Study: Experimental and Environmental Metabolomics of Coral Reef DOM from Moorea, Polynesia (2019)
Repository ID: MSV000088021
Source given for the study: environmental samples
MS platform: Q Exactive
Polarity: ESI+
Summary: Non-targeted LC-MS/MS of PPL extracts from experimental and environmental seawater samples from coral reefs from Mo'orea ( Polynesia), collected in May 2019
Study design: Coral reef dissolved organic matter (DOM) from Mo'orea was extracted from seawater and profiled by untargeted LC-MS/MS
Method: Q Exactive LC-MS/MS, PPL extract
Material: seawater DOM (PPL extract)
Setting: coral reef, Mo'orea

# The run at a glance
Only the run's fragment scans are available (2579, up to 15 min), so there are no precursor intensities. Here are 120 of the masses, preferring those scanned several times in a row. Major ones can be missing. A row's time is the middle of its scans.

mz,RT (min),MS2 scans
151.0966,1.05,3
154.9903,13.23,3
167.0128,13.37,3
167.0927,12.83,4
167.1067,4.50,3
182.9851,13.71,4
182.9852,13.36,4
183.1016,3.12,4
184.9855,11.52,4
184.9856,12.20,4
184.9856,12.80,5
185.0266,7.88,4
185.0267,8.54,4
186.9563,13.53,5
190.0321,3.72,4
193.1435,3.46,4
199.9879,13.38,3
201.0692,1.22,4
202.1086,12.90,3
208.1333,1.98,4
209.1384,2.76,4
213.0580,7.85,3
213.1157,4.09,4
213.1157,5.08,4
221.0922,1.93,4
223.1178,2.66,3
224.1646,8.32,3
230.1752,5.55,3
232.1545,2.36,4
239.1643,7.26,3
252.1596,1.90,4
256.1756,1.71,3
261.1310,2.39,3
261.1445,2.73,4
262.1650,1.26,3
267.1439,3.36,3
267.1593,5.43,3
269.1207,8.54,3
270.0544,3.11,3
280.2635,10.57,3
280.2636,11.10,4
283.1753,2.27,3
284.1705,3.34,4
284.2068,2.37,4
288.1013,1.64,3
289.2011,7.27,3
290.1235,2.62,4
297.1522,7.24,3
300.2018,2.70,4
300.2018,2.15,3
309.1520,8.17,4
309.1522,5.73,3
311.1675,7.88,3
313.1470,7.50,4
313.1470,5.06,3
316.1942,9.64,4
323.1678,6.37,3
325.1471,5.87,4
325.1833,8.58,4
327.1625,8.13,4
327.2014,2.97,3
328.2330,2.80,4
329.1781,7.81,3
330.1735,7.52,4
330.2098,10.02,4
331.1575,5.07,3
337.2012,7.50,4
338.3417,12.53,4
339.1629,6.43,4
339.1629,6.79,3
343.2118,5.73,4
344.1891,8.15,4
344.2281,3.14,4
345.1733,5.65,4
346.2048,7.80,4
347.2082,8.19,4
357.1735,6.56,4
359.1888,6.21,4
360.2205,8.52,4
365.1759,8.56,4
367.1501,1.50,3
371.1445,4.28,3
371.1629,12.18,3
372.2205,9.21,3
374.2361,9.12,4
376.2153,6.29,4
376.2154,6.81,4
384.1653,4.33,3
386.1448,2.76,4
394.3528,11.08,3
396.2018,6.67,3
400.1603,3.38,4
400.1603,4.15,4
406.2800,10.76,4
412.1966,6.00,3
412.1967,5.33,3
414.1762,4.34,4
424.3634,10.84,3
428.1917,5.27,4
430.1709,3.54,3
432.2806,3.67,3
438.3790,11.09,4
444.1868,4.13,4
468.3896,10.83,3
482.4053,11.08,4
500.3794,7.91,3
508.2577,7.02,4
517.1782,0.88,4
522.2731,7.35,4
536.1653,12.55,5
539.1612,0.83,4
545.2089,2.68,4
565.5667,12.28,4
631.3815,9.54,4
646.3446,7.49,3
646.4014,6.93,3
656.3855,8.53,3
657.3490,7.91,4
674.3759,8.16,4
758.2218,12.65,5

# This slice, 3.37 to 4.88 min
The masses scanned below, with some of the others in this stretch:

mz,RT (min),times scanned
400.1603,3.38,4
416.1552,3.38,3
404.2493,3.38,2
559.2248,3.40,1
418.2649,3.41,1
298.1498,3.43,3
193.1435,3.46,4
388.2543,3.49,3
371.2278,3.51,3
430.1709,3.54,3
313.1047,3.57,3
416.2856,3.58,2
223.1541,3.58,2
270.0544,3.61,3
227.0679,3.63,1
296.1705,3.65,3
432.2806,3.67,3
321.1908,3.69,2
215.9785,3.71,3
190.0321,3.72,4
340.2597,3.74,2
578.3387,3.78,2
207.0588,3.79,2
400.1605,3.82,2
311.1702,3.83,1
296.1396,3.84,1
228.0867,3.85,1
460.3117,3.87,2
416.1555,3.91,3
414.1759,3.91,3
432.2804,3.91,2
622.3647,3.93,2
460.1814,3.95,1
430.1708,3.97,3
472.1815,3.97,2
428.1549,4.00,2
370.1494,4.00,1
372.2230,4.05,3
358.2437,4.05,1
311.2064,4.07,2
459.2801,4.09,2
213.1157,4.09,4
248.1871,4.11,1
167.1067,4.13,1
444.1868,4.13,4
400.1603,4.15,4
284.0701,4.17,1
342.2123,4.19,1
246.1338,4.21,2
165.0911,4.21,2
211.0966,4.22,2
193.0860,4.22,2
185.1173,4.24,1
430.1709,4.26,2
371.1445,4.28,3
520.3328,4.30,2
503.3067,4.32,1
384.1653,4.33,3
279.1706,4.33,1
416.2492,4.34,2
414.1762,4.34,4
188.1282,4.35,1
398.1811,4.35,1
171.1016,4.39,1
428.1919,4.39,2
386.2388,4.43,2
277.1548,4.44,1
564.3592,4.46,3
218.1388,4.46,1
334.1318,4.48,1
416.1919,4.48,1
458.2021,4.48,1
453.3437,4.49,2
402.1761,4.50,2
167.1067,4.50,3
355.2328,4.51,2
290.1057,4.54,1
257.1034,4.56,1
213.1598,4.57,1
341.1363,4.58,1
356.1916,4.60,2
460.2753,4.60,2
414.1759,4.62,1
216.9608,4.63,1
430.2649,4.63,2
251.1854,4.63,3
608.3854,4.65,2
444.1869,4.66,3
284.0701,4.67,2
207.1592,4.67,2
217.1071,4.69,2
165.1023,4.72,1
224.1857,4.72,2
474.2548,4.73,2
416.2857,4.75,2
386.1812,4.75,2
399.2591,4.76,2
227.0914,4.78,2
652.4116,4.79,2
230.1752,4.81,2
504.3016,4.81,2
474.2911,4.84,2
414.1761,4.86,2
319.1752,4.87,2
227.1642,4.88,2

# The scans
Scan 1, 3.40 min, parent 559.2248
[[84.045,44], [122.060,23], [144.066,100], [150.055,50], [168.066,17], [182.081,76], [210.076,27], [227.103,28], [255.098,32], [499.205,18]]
Likely formula C23H34N4O12 ([M+H]+, ion C23H35N4O12+). Confidence 0.90.
Peak assignments:
  499.205 C21H31N4O10+ (loss of C2H4O2)
  255.098 C11H15N2O5+
  227.103 C10H15N2O4+
  210.076 C10H12NO4+
  182.081 C9H12NO3+
  168.066 C8H10NO3+
  150.055 C8H8NO2+
  144.066 C6H10NO3+
  122.060 C7H8NO+
  84.045 C4H6NO+

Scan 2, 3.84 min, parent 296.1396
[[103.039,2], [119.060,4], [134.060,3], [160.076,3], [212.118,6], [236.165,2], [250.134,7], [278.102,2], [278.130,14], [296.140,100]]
Likely formula C17H17N3O2 ([M+H]+, ion C17H18N3O2+). Confidence 0.82.
Peak assignments:
  296.140 precursor
  250.134 C16H16N3+ (loss of CH2O2)
  212.118 C13H14N3+ (loss of C4H4O2)
  160.076 C10H10NO+
  134.060 C8H8NO+
  119.060 C7H7N2+

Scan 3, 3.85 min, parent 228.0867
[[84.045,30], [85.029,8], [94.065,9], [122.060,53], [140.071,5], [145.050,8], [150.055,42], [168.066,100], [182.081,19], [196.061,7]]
Likely formula C10H13NO5 ([M+H]+, ion C10H14NO5+). Confidence 0.78.
Chance of each structure for C10H13NO5 [M+H]+:
  2-(pent-4-ynoylamino)pentanedioic acid, C#CCCC(=O)NC(CCC(=O)O)C(=O)O, p=0.26
  2-(but-2-ynoylamino)-5-methoxy-5-oxopentanoic acid, CC#CC(=O)NC(CCC(=O)OC)C(=O)O, p=0.24
  not listed, p=0.50
Peak assignments:
  196.061 C9H10NO4+ (loss of CH4O)
  182.081 C9H12NO3+ (loss of CH2O2)
  168.066 C8H10NO3+ (loss of C2H4O2)
  150.055 C8H8NO2+ (loss of C2H6O3)
  145.050 C6H9O4+ (loss of C4H5NO)
  140.071 C7H10NO2+ (loss of C3H4O3)
  122.060 C7H8NO+
  94.065 C6H8N+
  85.029 C4H5O2+
  84.045 C4H6NO+

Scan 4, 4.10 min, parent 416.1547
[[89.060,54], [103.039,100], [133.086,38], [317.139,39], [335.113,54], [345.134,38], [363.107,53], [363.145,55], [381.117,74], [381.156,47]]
Likely formula C18H22O10 ([M+NH4]+, ion C18H26NO10+). Confidence 0.97.
Peak assignments:
  381.117 C18H21O9+ (loss of H2O + NH3)
  363.107 C18H19O8+ (loss of 2 H2O + NH3)
  335.113 C17H19O7+
  133.086 C6H13O3+
  103.039 C4H7O3+
  89.060 C4H9O2+

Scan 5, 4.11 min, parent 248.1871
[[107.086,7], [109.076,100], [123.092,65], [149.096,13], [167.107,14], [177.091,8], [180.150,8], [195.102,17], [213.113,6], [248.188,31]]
Likely formula C13H21N5 ([M+H]+, ion C13H22N5+). Confidence 0.94.
Peak assignments:
  248.188 precursor
  180.150 C10H18N3+ (loss of C3H4N2)
  123.092 C7H11N2+
  109.076 C6H9N2+
  107.086 C8H11+

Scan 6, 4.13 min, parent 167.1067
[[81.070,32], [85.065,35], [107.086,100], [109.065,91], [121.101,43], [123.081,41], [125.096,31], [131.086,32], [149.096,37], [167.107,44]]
The ion is C10H15O2+. Confidence 1.00.
Peak assignments:
  167.107 precursor
  149.096 C10H13O+ (loss of H2O)
  131.086 C10H11+ (loss of 2 H2O)
  125.096 C8H13O+ (loss of C2H2O)
  123.081 C8H11O+ (loss of C2H4O)
  121.101 C9H13+ (loss of CH2O2)
  109.065 C7H9O+ (loss of C3H6O)
  107.086 C8H11+ (loss of C2H4O2)
  85.065 C5H9O+ (loss of C5H6O)
  81.070 C6H9+ (loss of C4H6O2)

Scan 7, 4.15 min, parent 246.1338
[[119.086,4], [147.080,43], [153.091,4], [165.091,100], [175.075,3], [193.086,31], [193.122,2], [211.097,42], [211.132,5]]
Likely formula C11H16O5 ([M+NH4]+, ion C11H20NO5+). Confidence 0.98.
Peak assignments:
  211.097 C11H15O4+ (loss of H2O + NH3)
  193.086 C11H13O3+ (loss of 2 H2O + NH3)
  165.091 C10H13O2+
  153.091 C9H13O2+ (loss of C2H7NO3)
  147.080 C10H11O+

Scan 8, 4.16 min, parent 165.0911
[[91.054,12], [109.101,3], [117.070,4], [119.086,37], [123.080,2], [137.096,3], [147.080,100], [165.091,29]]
The ion is C10H13O2+. Confidence 1.00.
Peak assignments:
  165.091 precursor
  147.080 C10H11O+ (loss of H2O)
  119.086 C9H11+ (loss of CH2O2)
  91.054 C7H7+ (loss of C3H6O2)

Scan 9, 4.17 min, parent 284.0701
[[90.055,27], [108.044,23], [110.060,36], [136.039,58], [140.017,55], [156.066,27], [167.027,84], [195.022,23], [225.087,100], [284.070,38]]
Likely formula C11H13N3O4S ([M+H]+, ion C11H14N3O4S+). Confidence 0.96.
Peak assignments:
  284.070 precursor
  225.087 C10H13N2O4+ (loss of CHNS)
  195.022 C8H7N2O2S+ (loss of C3H7NO2)
  167.027 C7H7N2OS+
  156.066 C7H10NO3+
  140.017 C6H6NOS+
  136.039 C7H6NO2+
  110.060 C6H8NO+
  108.044 C6H6NO+
  90.055 C3H8NO2+

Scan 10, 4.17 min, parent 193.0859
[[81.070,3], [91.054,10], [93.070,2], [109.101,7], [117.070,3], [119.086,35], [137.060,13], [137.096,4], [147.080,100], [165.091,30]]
Elutes with scan 7, and the two masses fit one molecule, C11H16O5, as [M+NH4]+ there and [M+H-2H2O]+ here. That would make the ion C11H13O3+.
Peak assignments:
  165.091 C10H13O2+ (loss of CO)
  147.080 C10H11O+ (loss of CH2O2)
  137.060 C8H9O2+ (loss of C3H4O)
  119.086 C9H11+ (loss of C2H2O3)
  109.101 C8H13+ (loss of C3O3)
  91.054 C7H7+

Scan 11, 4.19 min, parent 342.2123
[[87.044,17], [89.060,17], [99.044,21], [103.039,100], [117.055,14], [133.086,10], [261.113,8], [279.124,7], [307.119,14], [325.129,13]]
Likely formula C14H28O8 ([M+NH4]+, ion C14H32NO8+). Confidence 0.97.
Peak assignments:
  133.086 C6H13O3+
  117.055 C5H9O3+
  103.039 C4H7O3+
  99.044 C5H7O2+
  89.060 C4H9O2+
  87.044 C4H7O2+

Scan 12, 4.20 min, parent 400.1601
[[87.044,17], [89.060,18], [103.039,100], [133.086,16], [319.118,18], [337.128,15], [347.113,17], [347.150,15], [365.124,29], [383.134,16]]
Likely formula C18H22O9 ([M+NH4]+, ion C18H26NO9+). Confidence 0.97.
Peak assignments:
  383.134 C18H23O9+ (loss of NH3)
  365.124 C18H21O8+ (loss of H2O + NH3)
  347.113 C18H19O7+ (loss of 2 H2O + NH3)
  337.128 C17H21O7+ (loss of CH5NO2)
  319.118 C17H19O6+
  133.086 C6H13O3+
  103.039 C4H7O3+
  89.060 C4H9O2+
  87.044 C4H7O2+

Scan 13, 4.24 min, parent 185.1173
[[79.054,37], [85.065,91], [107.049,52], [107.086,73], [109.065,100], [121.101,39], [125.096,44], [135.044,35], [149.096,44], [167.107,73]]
Likely formula C10H16O3 ([M+H]+, ion C10H17O3+). Confidence 0.89.
Chance of each structure for C10H16O3 [M+H]+:
  3-isopropenyl-6-oxoheptanoic acid, C=C(C)C(CCC(C)=O)CC(=O)O, p=0.14
  not listed, p=0.86
Peak assignments:
  167.107 C10H15O2+ (loss of H2O)
  149.096 C10H13O+ (loss of 2 H2O)
  125.096 C8H13O+ (loss of C2H4O2)
  121.101 C9H13+ (loss of CH2O2 + H2O)
  109.065 C7H9O+ (loss of C3H8O2)
  107.086 C8H11+ (loss of C2H6O3)
  107.049 C7H7O+
  85.065 C5H9O+
  79.054 C6H7+

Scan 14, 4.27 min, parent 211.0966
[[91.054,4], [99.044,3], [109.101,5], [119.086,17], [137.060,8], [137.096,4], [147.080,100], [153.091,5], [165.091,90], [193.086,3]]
Comes out with scan 7, and the two masses fit one molecule, C11H16O5, as [M+NH4]+ there and [M+H-H2O]+ here. The ion is then C11H15O4+.
Peak assignments:
  165.091 C10H13O2+ (loss of CH2O2)
  153.091 C9H13O2+ (loss of C2H2O2)
  147.080 C10H11O+ (loss of CH2O2 + H2O)
  137.060 C8H9O2+ (loss of C3H6O2)
  119.086 C9H11+ (loss of C2H4O4)
  109.101 C8H13+
  91.054 C7H7+

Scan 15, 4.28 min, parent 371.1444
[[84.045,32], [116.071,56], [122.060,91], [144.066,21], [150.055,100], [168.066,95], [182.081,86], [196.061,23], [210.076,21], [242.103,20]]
Mass differences fit C5H7NO3 to 242.103, C8H13NO5 to 168.066. Formula candidates: C16H23N2O8+ 0.76. Top candidate: [M+H]+ of C16H22N2O8. Under C16H23N2O8+: fragment formulas: 242.103 C11H16NO5+, 210.076 C10H12NO4+, 196.061 C9H10NO4+, 182.081 C9H12NO3+, 168.066 C8H10NO3+, 150.055 C8H8NO2+, 144.066 C6H10NO3+, 122.060 C7H8NO+, 116.071 C5H10NO2+, 84.045 C4H6NO+. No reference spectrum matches.

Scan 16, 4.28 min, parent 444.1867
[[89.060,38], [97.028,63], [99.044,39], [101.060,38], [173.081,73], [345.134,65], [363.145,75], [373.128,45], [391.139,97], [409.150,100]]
The ion is C20H30NO10+. Confidence 0.99.
Peak assignments:
  409.150 C20H25O9+ (loss of H2O + NH3)
  391.139 C20H23O8+ (loss of 2 H2O + NH3)
  373.128 C20H21O7+
  363.145 C19H23O7+
  345.134 C19H21O6+
  173.081 C8H13O4+
  101.060 C5H9O2+
  99.044 C5H7O2+
  97.028 C5H5O2+
  89.060 C4H9O2+

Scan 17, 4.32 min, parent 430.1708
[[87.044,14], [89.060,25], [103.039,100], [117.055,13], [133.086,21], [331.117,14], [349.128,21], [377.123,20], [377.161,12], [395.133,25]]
Likely formula C19H24O10 ([M+NH4]+, ion C19H28NO10+). Confidence 0.99.
Peak assignments:
  395.133 C19H23O9+ (loss of H2O + NH3)
  377.123 C19H21O8+ (loss of 2 H2O + NH3)
  349.128 C18H21O7+
  331.117 C18H19O6+
  133.086 C6H13O3+
  117.055 C5H9O3+
  103.039 C4H7O3+
  89.060 C4H9O2+
  87.044 C4H7O2+

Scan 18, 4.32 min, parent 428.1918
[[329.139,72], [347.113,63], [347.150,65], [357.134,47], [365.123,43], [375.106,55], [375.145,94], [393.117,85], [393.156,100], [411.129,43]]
Likely formula C20H26O9 ([M+NH4]+, ion C20H30NO9+). Confidence 0.96.
Peak assignments:
  393.156 C20H25O8+ (loss of H2O + NH3)
  375.145 C20H23O7+ (loss of 2 H2O + NH3)
  365.123 C18H21O8+
  357.134 C20H21O6+
  347.150 C19H23O6+
  347.113 C18H19O7+
  329.139 C19H21O5+

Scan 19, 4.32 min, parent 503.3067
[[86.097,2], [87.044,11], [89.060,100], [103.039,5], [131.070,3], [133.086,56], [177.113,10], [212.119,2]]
[M+H]+ of undecaethylene glycol (C22H46O12); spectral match. OCCOCCOCCOCCOCCOCCOCCOCCOCCOCCOCCO.
Peak assignments:
  177.113 C8H17O4+ (piece *CCOCCOCCOCCO)
  133.086 C6H13O3+ (piece *CCOCCOCCO)
  131.070 C6H11O3+
  89.060 C4H9O2+ (piece *CCOCCO)
  87.044 C4H7O2+

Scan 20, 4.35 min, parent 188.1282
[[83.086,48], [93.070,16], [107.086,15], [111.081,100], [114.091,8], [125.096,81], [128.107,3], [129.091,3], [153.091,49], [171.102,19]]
The ion is C9H18NO3+. Confidence 1.00.
Peak assignments:
  171.102 C9H15O3+ (loss of NH3)
  153.091 C9H13O2+ (loss of H2O + NH3)
  125.096 C8H13O+ (loss of CH5NO2)
  111.081 C7H11O+ (loss of C2H7NO2)
  107.086 C8H11+
  93.070 C7H9+
  83.086 C6H11+

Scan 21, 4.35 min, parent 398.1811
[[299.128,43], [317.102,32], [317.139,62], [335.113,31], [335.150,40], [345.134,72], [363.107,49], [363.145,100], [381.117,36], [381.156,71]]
Likely formula C19H24O8 ([M+NH4]+, ion C19H28NO8+). Confidence 0.99.
Peak assignments:
  363.145 C19H23O7+ (loss of H2O + NH3)
  345.134 C19H21O6+ (loss of 2 H2O + NH3)
  335.150 C18H23O6+ (loss of CH5NO2)
  335.113 C17H19O7+
  317.139 C18H21O5+
  317.102 C17H17O6+
  299.128 C18H19O4+

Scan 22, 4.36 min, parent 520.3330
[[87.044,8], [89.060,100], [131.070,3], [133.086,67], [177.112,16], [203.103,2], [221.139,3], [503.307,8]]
Elutes with scan 19, and the two masses fit one molecule, C22H46O12, as [M+H]+ there and [M+NH4]+ here. Level 2: undecaethylene glycol | C22H46O12 | [M+NH4]+ | OCCOCCOCCOCCOCCOCCOCCOCCOCCOCCOCCO.
Peak assignments:
  503.307 C22H47O12+ (loss of NH3)
  221.139 C10H21O5+ (piece *CCOCCOCCOCCOCCO)
  177.112 C8H17O4+ (piece *CCOCCOCCOCCO)
  133.086 C6H13O3+ (piece *CCOCCOCCO)
  131.070 C6H11O3+
  89.060 C4H9O2+ (piece *CCOCCO)
  87.044 C4H7O2+

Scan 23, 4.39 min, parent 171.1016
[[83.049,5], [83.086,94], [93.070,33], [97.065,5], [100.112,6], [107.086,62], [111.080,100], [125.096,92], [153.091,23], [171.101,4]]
The ion is C9H15O3+. Confidence 1.00.
Peak assignments:
  171.101 precursor
  153.091 C9H13O2+ (loss of H2O)
  125.096 C8H13O+ (loss of CH2O2)
  111.080 C7H11O+ (loss of C2H4O2)
  107.086 C8H11+ (loss of CH2O2 + H2O)
  97.065 C6H9O+ (loss of C3H6O2)
  93.070 C7H9+ (loss of C2H6O3)
  83.086 C6H11+ (loss of C3H4O3)
  83.049 C5H7O+ (loss of C4H8O2)

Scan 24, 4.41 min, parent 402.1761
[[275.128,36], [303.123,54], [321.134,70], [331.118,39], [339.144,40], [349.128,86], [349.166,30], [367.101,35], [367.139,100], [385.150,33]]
Likely formula C18H24O9 ([M+NH4]+, ion C18H28NO9+). Confidence 0.99.
Peak assignments:
  385.150 C18H25O9+ (loss of NH3)
  367.139 C18H23O8+ (loss of H2O + NH3)
  349.128 C18H21O7+ (loss of 2 H2O + NH3)
  339.144 C17H23O7+ (loss of CH5NO2)
  331.118 C18H19O6+
  321.134 C17H21O6+
  303.123 C17H19O5+
  275.128 C16H19O4+

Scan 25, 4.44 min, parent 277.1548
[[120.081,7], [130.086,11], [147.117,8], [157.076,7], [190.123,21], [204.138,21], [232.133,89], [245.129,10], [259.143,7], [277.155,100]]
Likely formula C15H20N2O3 ([M+H]+, ion C15H21N2O3+). Confidence 0.87.
Peak assignments:
  277.155 precursor
  245.129 C14H17N2O2+ (loss of CH4O)
  232.133 C14H18NO2+ (loss of CH3NO)
  204.138 C13H18NO+ (loss of C2H3NO2)
  190.123 C12H16NO+ (loss of C3H5NO2)
  157.076 C10H9N2+
  147.117 C11H15+
  130.086 C6H12NO2+
  120.081 C8H10N+

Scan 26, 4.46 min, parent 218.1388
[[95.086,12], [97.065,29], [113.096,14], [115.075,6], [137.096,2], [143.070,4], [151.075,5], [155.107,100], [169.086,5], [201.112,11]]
The ion is C10H20NO4+. Confidence 1.00.
Peak assignments:
  201.112 C10H17O4+ (loss of NH3)
  169.086 C9H13O3+
  155.107 C9H15O2+ (loss of CH5NO2)
  151.075 C9H11O2+
  143.070 C7H11O3+ (loss of C3H9NO)
  115.075 C6H11O2+
  113.096 C7H13O+
  97.065 C6H9O+
  95.086 C7H11+

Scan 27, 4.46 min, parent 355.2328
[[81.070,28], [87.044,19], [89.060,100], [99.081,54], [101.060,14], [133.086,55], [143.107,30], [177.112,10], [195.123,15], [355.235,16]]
Likely formula C16H34O8 ([M+H]+, ion C16H35O8+). Confidence 0.98.
Peak assignments:
  355.235 precursor
  195.123 C8H19O5+
  177.112 C8H17O4+
  143.107 C8H15O2+
  133.086 C6H13O3+
  101.060 C5H9O2+
  99.081 C6H11O+
  89.060 C4H9O2+
  87.044 C4H7O2+
  81.070 C6H9+

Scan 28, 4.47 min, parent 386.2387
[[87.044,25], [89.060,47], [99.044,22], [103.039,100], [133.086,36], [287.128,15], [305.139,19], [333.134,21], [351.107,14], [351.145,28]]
Likely formula C16H32O9 ([M+NH4]+, ion C16H36NO9+). Confidence 0.98.
Peak assignments:
  133.086 C6H13O3+
  103.039 C4H7O3+
  99.044 C5H7O2+
  89.060 C4H9O2+
  87.044 C4H7O2+

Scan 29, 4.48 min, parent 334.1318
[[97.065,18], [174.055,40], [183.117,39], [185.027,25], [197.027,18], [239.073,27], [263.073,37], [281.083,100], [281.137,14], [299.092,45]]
Small ions: 97.065 C6H9O+. Formula: undetermined. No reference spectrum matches.

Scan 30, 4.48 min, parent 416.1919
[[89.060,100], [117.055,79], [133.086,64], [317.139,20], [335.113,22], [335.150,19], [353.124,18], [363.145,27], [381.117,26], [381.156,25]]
Likely formula C19H26O9 ([M+NH4]+, ion C19H30NO9+). Confidence 0.98.
Peak assignments:
  381.156 C19H25O8+ (loss of H2O + NH3)
  363.145 C19H23O7+ (loss of 2 H2O + NH3)
  353.124 C17H21O8+
  335.150 C18H23O6+
  335.113 C17H19O7+
  317.139 C18H21O5+
  133.086 C6H13O3+
  117.055 C5H9O3+
  89.060 C4H9O2+

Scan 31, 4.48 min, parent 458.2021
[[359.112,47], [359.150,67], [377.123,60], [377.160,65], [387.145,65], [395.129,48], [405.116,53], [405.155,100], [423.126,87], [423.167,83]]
The ion is C21H32NO10+. Confidence 0.99.
Peak assignments:
  405.155 C21H25O8+ (loss of 2 H2O + NH3)
  387.145 C21H23O7+
  377.160 C20H25O7+
  377.123 C19H21O8+
  359.150 C20H23O6+
  359.112 C19H19O7+

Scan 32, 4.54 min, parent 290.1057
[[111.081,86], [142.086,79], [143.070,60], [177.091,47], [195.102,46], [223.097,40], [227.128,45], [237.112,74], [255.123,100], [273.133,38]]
Small ions: 143.070 C7H11O3+, 142.086 C7H12NO2+, 111.081 C7H11O+. Formula: undetermined. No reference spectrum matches.

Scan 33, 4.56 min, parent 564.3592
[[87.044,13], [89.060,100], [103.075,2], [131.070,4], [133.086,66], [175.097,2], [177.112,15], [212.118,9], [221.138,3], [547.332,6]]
[M+NH4]+ of C24H50O13. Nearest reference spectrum dodecaethylene glycol, OCCOCCOCCOCCOCCOCCOCCOCCOCCOCCOCCOCCO; the fit is partial, so an isomer is as likely.
Peak assignments:
  547.332 C24H51O13+ (loss of NH3)
  221.138 C10H21O5+
  177.112 C8H17O4+
  175.097 C8H15O4+
  133.086 C6H13O3+
  131.070 C6H11O3+
  89.060 C4H9O2+
  87.044 C4H7O2+

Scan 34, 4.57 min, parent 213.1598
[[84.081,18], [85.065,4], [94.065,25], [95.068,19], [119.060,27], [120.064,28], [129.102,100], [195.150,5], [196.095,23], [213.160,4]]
Likely formula C11H20N2O2 ([M+H]+, ion C11H21N2O2+). Confidence 0.94.
Chance of each structure for C11H22N2O3 [M+H-H2O]+:
  6-amino-2-(3-methylbutanoylamino)hexanoic acid, CC(C)CC(=O)NC(CCCCN)C(=O)O, p=0.06
  Lys-C5:0, CCCCC(=O)NC(CCCCN)C(=O)O (in silico), p=0.04
  not listed, p=0.90
Peak assignments:
  213.160 precursor
  195.150 C11H19N2O+ (loss of H2O)
  129.102 C6H13N2O+ (loss of C5H8O)
  94.065 C6H8N+
  85.065 C5H9O+
  84.081 C5H10N+

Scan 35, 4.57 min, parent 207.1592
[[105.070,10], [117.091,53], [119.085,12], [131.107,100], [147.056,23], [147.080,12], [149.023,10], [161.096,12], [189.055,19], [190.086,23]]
Likely formula C10H22O4 ([M+H]+, ion C10H23O4+). Confidence 0.95. Likely class: Organooxygen compounds.
Peak assignments:
  131.107 C7H15O2+ (loss of C3H8O2)
  119.085 C9H11+
  117.091 C6H13O2+ (loss of C4H10O2)
  105.070 C8H9+

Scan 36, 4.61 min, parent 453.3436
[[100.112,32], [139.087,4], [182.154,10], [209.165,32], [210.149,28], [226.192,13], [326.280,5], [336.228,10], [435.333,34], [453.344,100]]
The ion is C24H45N4O4+. Confidence 1.00.
Peak assignments:
  453.344 precursor
  435.333 C24H43N4O3+ (loss of H2O)
  336.228 C18H30N3O3+
  326.280 C18H36N3O2+
  226.192 C12H24N3O+
  210.149 C12H20NO2+
  209.165 C12H21N2O+
  182.154 C11H20NO+
  139.087 C7H11N2O+
  100.112 C6H14N+

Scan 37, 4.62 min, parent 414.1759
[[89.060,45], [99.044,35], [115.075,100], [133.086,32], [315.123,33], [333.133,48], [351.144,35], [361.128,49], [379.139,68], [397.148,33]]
Likely formula C19H24O9 ([M+NH4]+, ion C19H28NO9+). Confidence 0.96.
Peak assignments:
  379.139 C19H23O8+ (loss of H2O + NH3)
  361.128 C19H21O7+ (loss of 2 H2O + NH3)
  351.144 C18H23O7+ (loss of CH5NO2)
  333.133 C18H21O6+
  315.123 C18H19O5+
  133.086 C6H13O3+
  115.075 C6H11O2+
  99.044 C5H7O2+
  89.060 C4H9O2+

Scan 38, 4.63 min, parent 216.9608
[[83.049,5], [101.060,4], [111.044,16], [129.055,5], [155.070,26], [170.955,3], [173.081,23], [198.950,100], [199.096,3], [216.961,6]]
Likely formula C6H5BrN2O2 ([M+H]+, ion C6H6BrN2O2+). Confidence 0.95.
Chance of each structure for C6H5BrN2O2 [M+H]+:
  2-amino-6-bromopyridine-3-carboxylic acid, Nc1nc(Br)ccc1C(=O)O, p=0.12
  O=C(O)C=Cc1[nH]cnc1Br (in silico), p=0.05
  not listed, p=0.83
Peak assignments:
  216.961 precursor
  198.950 C6H4BrN2O+ (loss of H2O)

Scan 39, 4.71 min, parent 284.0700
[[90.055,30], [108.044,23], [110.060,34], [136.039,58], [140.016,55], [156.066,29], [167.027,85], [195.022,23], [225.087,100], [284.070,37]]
Likely formula C11H13N3O4S ([M+H]+, ion C11H14N3O4S+). Confidence 0.96. Likely class: Carboxylic acids and derivatives.
Peak assignments:
  284.070 precursor
  225.087 C10H13N2O4+ (loss of CHNS)
  195.022 C8H7N2O2S+ (loss of C3H7NO2)
  167.027 C7H7N2OS+
  156.066 C7H10NO3+
  140.016 C6H6NOS+
  136.039 C7H6NO2+
  110.060 C6H8NO+
  108.044 C6H6NO+
  90.055 C3H8NO2+

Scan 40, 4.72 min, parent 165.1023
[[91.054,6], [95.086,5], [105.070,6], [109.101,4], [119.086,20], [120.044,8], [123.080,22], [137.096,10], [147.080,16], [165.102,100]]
Likely formula C9H12N2O ([M+H]+, ion C9H13N2O+). Confidence 0.78.
Peak assignments:
  165.102 precursor
  123.080 C8H11O+ (loss of CH2N2)
  120.044 C7H6NO+ (loss of C2H7N)
  109.101 C8H13+ (loss of CN2O)
  105.070 C8H9+ (loss of CH4N2O)
  95.086 C7H11+ (loss of C2H2N2O)
  91.054 C7H7+ (loss of C2H6N2O)

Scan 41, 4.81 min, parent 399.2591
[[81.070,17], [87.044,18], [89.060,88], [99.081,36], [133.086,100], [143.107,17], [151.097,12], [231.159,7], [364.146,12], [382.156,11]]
Likely formula C18H38O9 ([M+H]+, ion C18H39O9+). Confidence 0.94.
Peak assignments:
  151.097 C6H15O4+
  143.107 C8H15O2+
  133.086 C6H13O3+
  99.081 C6H11O+
  89.060 C4H9O2+
  87.044 C4H7O2+
  81.070 C6H9+

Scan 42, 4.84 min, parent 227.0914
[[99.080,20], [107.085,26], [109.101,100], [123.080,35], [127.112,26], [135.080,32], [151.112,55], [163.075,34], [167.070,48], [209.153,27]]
Likely formula C11H14O5 ([M+H]+, ion C11H15O5+). Confidence 0.93.
Peak assignments:
  167.070 C9H11O3+ (loss of C2H4O2)
  163.075 C10H11O2+ (loss of CH2O2 + H2O)
  135.080 C9H11O+ (loss of C2H4O4)
  127.112 C8H15O+ (loss of C3O4)
  123.080 C8H11O+
  109.101 C8H13+
  107.085 C8H11+
  99.080 C6H11O+

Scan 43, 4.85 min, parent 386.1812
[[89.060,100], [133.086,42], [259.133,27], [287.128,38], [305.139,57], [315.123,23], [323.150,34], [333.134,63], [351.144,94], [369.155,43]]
Likely formula C18H24O8 ([M+NH4]+, ion C18H28NO8+). Confidence 0.98.
Peak assignments:
  369.155 C18H25O8+ (loss of NH3)
  351.144 C18H23O7+ (loss of H2O + NH3)
  333.134 C18H21O6+ (loss of 2 H2O + NH3)
  323.150 C17H23O6+ (loss of CH5NO2)
  315.123 C18H19O5+
  305.139 C17H21O5+
  287.128 C17H19O4+
  259.133 C16H19O3+
  133.086 C6H13O3+
  89.060 C4H9O2+

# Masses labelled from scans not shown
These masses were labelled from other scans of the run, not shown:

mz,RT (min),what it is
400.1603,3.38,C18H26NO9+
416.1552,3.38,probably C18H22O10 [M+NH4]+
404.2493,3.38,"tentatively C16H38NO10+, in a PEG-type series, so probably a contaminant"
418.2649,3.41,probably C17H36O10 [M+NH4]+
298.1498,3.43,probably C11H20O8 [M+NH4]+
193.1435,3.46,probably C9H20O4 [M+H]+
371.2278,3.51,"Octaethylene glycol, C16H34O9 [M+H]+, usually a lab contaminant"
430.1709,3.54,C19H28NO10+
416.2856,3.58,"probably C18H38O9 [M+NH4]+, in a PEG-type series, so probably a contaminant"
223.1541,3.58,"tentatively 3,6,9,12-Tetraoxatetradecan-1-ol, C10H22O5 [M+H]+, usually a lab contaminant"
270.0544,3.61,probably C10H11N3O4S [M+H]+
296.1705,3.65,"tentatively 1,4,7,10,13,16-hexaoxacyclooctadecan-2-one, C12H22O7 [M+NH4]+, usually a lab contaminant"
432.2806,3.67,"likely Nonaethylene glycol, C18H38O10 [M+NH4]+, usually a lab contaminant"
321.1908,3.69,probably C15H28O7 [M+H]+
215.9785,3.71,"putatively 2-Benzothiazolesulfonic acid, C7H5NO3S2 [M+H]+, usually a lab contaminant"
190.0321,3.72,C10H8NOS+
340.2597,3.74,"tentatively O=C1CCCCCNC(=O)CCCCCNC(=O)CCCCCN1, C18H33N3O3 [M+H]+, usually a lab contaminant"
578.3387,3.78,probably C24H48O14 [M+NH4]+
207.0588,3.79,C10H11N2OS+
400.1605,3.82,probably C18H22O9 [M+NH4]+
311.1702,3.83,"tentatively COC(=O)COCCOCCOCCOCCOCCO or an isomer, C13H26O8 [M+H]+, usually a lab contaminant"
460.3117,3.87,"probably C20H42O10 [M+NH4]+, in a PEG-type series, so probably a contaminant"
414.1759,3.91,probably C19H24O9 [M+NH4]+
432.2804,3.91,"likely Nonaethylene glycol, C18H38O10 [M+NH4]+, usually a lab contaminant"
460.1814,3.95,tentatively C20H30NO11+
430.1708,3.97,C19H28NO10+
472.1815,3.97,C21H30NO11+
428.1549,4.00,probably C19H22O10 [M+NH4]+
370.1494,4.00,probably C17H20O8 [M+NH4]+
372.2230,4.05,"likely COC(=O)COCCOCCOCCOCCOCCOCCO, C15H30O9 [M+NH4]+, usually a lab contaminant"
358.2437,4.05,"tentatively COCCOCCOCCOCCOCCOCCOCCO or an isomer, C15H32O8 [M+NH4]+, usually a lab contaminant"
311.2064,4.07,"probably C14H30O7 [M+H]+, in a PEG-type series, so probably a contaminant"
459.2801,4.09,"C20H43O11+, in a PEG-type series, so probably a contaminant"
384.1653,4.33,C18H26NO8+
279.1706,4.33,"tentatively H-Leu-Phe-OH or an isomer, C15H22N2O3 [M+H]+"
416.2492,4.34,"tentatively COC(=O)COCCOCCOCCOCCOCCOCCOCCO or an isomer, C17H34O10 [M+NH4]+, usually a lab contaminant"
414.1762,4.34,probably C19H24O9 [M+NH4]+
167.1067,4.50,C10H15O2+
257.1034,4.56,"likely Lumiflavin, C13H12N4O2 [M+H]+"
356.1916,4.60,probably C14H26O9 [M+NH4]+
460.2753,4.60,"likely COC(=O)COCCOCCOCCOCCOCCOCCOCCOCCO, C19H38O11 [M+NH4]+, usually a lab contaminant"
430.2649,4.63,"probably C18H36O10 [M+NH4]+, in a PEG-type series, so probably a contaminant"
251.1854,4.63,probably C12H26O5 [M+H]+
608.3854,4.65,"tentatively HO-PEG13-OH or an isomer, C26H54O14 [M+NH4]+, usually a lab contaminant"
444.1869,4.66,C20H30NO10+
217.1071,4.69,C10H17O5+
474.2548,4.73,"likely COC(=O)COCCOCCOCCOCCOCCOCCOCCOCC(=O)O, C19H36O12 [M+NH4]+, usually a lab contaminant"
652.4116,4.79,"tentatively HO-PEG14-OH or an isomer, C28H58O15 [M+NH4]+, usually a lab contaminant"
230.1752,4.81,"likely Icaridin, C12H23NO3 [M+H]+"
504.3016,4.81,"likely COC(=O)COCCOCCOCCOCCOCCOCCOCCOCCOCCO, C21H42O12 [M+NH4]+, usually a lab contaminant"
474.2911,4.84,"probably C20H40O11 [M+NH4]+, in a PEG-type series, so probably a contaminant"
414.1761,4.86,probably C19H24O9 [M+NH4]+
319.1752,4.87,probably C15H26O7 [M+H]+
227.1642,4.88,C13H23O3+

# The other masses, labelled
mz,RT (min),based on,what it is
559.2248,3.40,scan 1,probably C23H34N4O12 [M+H]+
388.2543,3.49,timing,"probably [M+NH4]+ of the molecule that gives 371.2278 (Octaethylene glycol), usually a lab contaminant"
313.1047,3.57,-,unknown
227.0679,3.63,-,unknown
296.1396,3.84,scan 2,probably C17H17N3O2 [M+H]+
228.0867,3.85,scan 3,probably C10H13NO5 [M+H]+
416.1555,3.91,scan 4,probably C18H22O10 [M+NH4]+
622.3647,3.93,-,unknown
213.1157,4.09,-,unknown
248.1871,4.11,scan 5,probably C13H21N5 [M+H]+
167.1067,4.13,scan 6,C10H15O2+
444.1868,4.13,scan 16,C20H30NO10+
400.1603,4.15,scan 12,probably C18H22O9 [M+NH4]+
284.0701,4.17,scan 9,probably C11H13N3O4S [M+H]+
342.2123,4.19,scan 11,"probably C14H28O8 [M+NH4]+, in a PEG-type series, so probably a contaminant"
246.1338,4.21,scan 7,probably C11H16O5 [M+NH4]+
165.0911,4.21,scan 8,C10H13O2+
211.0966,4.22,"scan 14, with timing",probably [M+H-H2O]+ of the molecule that gives 246.1338 (C11H16O5)
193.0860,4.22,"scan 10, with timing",probably [M+H-2H2O]+ of the molecule that gives 246.1338 (C11H16O5)
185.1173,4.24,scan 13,probably C10H16O3 [M+H]+
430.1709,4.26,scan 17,probably C19H24O10 [M+NH4]+
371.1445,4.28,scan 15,unknown
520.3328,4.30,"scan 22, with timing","probably [M+NH4]+ of the molecule that gives 503.3067 (putatively undecaethylene glycol), usually a lab contaminant"
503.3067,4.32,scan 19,"putatively undecaethylene glycol, C22H46O12 [M+H]+, usually a lab contaminant"
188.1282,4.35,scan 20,C9H18NO3+
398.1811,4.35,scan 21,probably C19H24O8 [M+NH4]+
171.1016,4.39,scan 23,C9H15O3+
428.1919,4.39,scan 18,probably C20H26O9 [M+NH4]+
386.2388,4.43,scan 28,"probably C16H32O9 [M+NH4]+, in a PEG-type series, so probably a contaminant"
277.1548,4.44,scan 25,probably C15H20N2O3 [M+H]+
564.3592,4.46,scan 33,"tentatively dodecaethylene glycol or an isomer, C24H50O13 [M+NH4]+, usually a lab contaminant"
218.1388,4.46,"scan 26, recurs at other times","C10H20NO4+ (perhaps background, or a peak's tail)"
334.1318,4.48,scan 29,unknown
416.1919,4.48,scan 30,probably C19H26O9 [M+NH4]+
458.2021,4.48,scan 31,C21H32NO10+
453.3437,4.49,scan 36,C24H45N4O4+
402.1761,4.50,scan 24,probably C18H24O9 [M+NH4]+
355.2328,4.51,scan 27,"probably C16H34O8 [M+H]+, in a PEG-type series, so probably a contaminant"
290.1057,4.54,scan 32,unknown
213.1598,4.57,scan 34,probably C11H20N2O2 [M+H]+
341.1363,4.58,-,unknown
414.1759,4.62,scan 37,probably C19H24O9 [M+NH4]+
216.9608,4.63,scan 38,probably C6H5BrN2O2 [M+H]+
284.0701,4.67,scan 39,probably C11H13N3O4S [M+H]+
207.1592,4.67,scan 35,probably C10H22O4 [M+H]+
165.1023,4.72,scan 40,probably C9H12N2O [M+H]+
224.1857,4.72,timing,probably [M+NH4]+ of the molecule that gives 207.1592 (C10H22O4)
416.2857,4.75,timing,"probably [M+NH4]+ of the molecule that gives 399.2591 (C18H38O9), in a PEG-type series, so probably a contaminant"
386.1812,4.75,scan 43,probably C18H24O8 [M+NH4]+
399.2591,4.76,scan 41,"probably C18H38O9 [M+H]+, in a PEG-type series, so probably a contaminant"
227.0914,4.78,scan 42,probably C11H14O5 [M+H]+

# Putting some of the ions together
- At 3.51 min, 2 masses probably come from one molecule, Octaethylene glycol (C16H34O9), usually a lab contaminant: 371.2278 [M+H]+ and 388.2543 [M+NH4]+.
- At 4.21 min, 3 masses probably come from one molecule, C11H16O5: 246.1338 [M+NH4]+, 211.0966 [M+H-H2O]+ and 193.0860 [M+H-2H2O]+.
- At 4.32 min, 2 masses probably come from one molecule, putatively undecaethylene glycol (C22H46O12), usually a lab contaminant: 503.3067 [M+H]+ and 520.3328 [M+NH4]+.
- At 4.67 min, 2 masses probably come from one molecule, C10H22O4: 207.1592 [M+H]+ and 224.1857 [M+NH4]+.
- At 4.76 min, 2 masses probably come from one molecule, C18H38O9, in a PEG-type series, so probably a contaminant: 399.2591 [M+H]+ and 416.2857 [M+NH4]+.